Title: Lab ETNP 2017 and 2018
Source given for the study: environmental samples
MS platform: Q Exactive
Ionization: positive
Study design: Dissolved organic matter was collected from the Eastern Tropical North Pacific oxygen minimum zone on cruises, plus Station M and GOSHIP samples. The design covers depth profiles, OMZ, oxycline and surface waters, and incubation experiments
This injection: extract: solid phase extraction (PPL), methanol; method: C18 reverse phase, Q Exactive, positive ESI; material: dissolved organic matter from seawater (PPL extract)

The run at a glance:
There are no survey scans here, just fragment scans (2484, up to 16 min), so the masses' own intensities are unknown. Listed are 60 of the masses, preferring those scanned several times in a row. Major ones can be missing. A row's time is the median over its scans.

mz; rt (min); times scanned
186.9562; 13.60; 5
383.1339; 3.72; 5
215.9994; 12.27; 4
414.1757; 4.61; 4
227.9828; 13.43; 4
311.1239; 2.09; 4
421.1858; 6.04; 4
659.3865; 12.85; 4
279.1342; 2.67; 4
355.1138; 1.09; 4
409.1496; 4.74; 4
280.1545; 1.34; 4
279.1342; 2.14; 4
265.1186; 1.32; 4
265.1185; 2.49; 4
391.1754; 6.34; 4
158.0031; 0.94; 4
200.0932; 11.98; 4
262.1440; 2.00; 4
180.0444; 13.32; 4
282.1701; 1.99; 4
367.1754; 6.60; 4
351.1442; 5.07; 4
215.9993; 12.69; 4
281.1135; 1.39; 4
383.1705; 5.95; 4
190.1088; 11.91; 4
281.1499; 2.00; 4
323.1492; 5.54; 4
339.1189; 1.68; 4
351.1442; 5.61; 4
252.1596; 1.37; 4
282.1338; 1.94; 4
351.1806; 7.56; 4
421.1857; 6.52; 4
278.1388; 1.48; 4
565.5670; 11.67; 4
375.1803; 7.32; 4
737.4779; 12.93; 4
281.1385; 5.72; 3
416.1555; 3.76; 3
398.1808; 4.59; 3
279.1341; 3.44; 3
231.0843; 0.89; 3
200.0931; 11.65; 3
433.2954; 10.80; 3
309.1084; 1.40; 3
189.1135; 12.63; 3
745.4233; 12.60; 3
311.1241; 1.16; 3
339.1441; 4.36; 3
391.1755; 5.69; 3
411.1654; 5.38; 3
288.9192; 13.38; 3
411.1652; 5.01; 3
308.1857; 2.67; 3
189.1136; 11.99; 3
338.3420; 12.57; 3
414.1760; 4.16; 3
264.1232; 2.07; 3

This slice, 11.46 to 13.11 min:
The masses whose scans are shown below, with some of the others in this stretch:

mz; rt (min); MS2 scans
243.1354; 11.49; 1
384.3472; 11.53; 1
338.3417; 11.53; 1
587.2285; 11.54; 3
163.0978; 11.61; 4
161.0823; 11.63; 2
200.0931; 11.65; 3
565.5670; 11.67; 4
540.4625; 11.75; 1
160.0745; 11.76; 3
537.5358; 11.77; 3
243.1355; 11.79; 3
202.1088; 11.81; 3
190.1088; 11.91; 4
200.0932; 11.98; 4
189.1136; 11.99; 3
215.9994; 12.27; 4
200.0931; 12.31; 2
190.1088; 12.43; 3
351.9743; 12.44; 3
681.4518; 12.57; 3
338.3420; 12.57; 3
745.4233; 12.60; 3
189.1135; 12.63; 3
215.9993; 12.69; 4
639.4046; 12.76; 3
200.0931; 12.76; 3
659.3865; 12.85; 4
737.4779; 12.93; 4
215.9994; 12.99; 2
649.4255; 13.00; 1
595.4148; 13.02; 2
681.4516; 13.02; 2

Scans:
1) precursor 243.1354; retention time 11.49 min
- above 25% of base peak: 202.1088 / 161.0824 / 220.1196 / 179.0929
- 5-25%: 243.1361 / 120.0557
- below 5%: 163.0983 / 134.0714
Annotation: Composition C12H15N6+; not identified further. Another ion of the same compound would help confirm this.
Peak assignments: 120.0557 C6H6N3+ (C6H9N3 lost); 161.0824 C8H9N4+ (C4H6N2 lost); 202.1088 C10H12N5+ (C2H3N lost); 243.1361 C12H15N6+ precursor

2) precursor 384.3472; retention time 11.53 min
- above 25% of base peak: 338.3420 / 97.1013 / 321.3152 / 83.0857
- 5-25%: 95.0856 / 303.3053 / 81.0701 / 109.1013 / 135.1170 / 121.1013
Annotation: C23H46NO3+; most likely C23H45NO3 as [M+H]+. No structure assigned.
Possible structures for C23H45NO3 [M+H]+ (probability): 23-amino-23-oxotricosanoic acid, NC(=O)CCCCCCCCCCCCCCCCCCCCCC(=O)O: 0.14; none of these: 0.86
Peak assignments: 81.0701 C6H9+; 83.0857 C6H11+; 95.0856 C7H11+; 97.1013 C7H13+; 109.1013 C8H13+; 121.1013 C9H13+; 135.1170 C10H15+; 303.3053 C22H39+; 321.3152 C22H41O+ (CH5NO2 lost); 338.3420 C22H44NO+ (CH2O2 lost)

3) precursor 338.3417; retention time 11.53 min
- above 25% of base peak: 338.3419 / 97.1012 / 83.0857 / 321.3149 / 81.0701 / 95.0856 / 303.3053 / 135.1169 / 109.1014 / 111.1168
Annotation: Composition C22H44NO+; not identified further. Likely class: Fatty Acyls.
Peak assignments: 81.0701 C6H9+; 83.0857 C6H11+; 95.0856 C7H11+; 97.1012 C7H13+; 109.1014 C8H13+; 111.1168 C8H15+; 135.1169 C10H15+; 303.3053 C22H39+ (H2O + NH3 lost); 321.3149 C22H41O+ (NH3 lost); 338.3419 C22H44NO+ precursor

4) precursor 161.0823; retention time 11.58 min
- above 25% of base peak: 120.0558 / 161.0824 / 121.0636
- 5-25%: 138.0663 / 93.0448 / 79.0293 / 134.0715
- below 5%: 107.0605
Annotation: Composition C8H9N4+; not identified further.
Peak assignments: 79.0293 C4H3N2+ (C4H6N2 lost); 93.0448 C5H5N2+ (C3H4N2 lost); 120.0558 C6H6N3+ (C2H3N lost); 121.0636 C6H7N3+•; 134.0715 C7H8N3+ (HCN lost); 161.0824 C8H9N4+ precursor

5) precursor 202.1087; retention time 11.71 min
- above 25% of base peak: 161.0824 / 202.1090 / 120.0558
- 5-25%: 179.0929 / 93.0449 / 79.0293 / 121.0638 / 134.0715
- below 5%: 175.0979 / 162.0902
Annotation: Composition C10H12N5+; not identified further.
Peak assignments: 79.0293 C4H3N2+ (C6H9N3 lost); 93.0449 C5H5N2+ (C5H7N3 lost); 120.0558 C6H6N3+ (C4H6N2 lost); 134.0715 C7H8N3+ (C3H4N2 lost); 161.0824 C8H9N4+ (C2H3N lost); 202.1090 C10H12N5+ precursor

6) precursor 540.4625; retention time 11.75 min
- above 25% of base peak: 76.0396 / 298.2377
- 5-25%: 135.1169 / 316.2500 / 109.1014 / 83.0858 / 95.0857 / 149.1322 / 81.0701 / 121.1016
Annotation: Composition C32H62NO5+; not identified further. Likely class: Carboxylic acids and derivatives.
Peak assignments: 76.0396 C2H6NO2+; 81.0701 C6H9+; 83.0858 C6H11+; 95.0857 C7H11+; 109.1014 C8H13+; 121.1016 C9H13+; 135.1169 C10H15+; 149.1322 C11H17+; 298.2377 C17H32NO3+

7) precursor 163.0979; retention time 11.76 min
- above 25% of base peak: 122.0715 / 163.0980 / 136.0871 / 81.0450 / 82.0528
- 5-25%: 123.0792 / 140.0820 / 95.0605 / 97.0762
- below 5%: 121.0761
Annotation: Composition C8H11N4+; not identified further.
Peak assignments: 81.0450 C4H5N2+ (C4H6N2 lost); 95.0605 C5H7N2+ (C3H4N2 lost); 97.0762 C5H9N2+ (C3H2N2 lost); 122.0715 C6H8N3+ (C2H3N lost); 123.0792 C6H9N3+•; 136.0871 C7H10N3+ (HCN lost); 163.0980 C8H11N4+ precursor

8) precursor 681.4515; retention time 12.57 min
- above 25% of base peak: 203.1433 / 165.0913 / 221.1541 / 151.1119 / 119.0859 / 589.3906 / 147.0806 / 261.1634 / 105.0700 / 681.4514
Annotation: Ranked ion formulas (unconfirmed): C45H61O5+ 0.64. The first would be C45H60O5 as [M+H]+. Assuming C45H61O5+: assigned product ions: 589.3906 C38H53O5+, 261.1634 C20H21+, 221.1541 C14H21O2+, 203.1433 C14H19O+, 165.0913 C10H13O2+, 151.1119 C10H15O+, 147.0806 C10H11O+, 119.0859 C9H11+, 105.0700 C8H9+.

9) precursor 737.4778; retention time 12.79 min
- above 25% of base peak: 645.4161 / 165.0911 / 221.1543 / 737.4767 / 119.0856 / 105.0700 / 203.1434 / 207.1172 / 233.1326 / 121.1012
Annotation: Ranked ion formulas (unconfirmed): C48H65O6+ 0.64. The first would be C48H64O6 as [M+H]+. Assuming C48H65O6+: fragment formulas: 645.4161 C41H57O6+, 233.1326 C18H17+, 221.1543 C14H21O2+, 207.1172 C16H15+, 203.1434 C14H19O+, 165.0911 C10H13O2+, 121.1012 C9H13+, 119.0856 C9H11+, 105.0700 C8H9+.

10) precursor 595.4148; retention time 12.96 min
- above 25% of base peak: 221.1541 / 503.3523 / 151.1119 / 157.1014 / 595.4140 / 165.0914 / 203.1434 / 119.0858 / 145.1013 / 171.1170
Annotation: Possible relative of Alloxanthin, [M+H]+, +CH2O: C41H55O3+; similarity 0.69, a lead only. Ranked ion formulas (unconfirmed): C41H55O3+ 0.85. The first would be C41H54O3 as [M+H]+. Assuming C41H55O3+: fragments: 503.3523 C34H47O3+, 221.1541 C14H21O2+, 203.1434 C14H19O+, 171.1170 C13H15+, 165.0914 C10H13O2+, 157.1014 C12H13+, 151.1119 C10H15O+, 119.0858 C9H11+.

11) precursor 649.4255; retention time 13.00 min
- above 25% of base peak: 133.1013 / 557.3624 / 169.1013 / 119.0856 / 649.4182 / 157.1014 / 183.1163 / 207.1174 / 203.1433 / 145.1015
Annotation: Tentative composition C44H57O4+.
Peak assignments: 119.0856 C9H11+; 133.1013 C10H13+; 157.1014 C12H13+; 169.1013 C13H13+; 183.1163 C14H15+; 203.1433 C14H19O+; 207.1174 C16H15+; 557.3624 C37H49O4+ (C7H8 lost); 649.4182 C44H57O4+ precursor

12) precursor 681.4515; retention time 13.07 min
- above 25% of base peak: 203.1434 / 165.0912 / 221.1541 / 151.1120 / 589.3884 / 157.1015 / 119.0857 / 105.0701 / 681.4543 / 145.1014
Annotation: Ranked ion formulas (unconfirmed): C45H61O5+ 0.55. The first would be C45H60O5 as [M+H]+. Assuming C45H61O5+: assigned ions: 589.3884 C38H53O5+, 221.1541 C14H21O2+, 203.1434 C14H19O+, 165.0912 C10H13O2+, 157.1015 C12H13+, 151.1120 C10H15O+, 119.0857 C9H11+, 105.0701 C8H9+.

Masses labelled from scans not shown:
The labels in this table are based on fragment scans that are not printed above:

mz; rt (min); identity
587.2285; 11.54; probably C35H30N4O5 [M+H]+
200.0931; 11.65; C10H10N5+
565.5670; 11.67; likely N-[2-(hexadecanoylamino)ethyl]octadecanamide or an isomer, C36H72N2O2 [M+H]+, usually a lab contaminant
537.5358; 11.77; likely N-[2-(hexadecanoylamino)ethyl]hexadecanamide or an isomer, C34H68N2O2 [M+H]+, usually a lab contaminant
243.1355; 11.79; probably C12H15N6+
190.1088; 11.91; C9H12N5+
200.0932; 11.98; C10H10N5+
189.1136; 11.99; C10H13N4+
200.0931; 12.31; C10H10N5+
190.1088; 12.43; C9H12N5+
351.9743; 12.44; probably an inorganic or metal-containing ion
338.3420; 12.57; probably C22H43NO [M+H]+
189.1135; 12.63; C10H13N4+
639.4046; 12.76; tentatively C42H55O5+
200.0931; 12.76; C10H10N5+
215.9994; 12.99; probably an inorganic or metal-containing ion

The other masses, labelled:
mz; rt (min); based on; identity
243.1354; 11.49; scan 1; probably C12H15N6+
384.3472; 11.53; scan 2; probably C23H45NO3 [M+H]+
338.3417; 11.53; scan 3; C22H44NO+
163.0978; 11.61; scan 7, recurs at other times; C8H11N4+ (perhaps background, or a peak's tail)
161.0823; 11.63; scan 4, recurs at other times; C8H9N4+ (perhaps background, or a peak's tail)
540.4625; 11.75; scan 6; C32H62NO5+
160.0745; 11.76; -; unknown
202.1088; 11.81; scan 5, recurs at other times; C10H12N5+ (perhaps background, or a peak's tail)
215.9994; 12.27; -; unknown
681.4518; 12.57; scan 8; unknown
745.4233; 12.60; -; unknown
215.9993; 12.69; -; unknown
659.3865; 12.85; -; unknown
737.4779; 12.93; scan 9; unknown
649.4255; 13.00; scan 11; tentatively C44H57O4+
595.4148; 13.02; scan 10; unknown
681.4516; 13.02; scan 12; unknown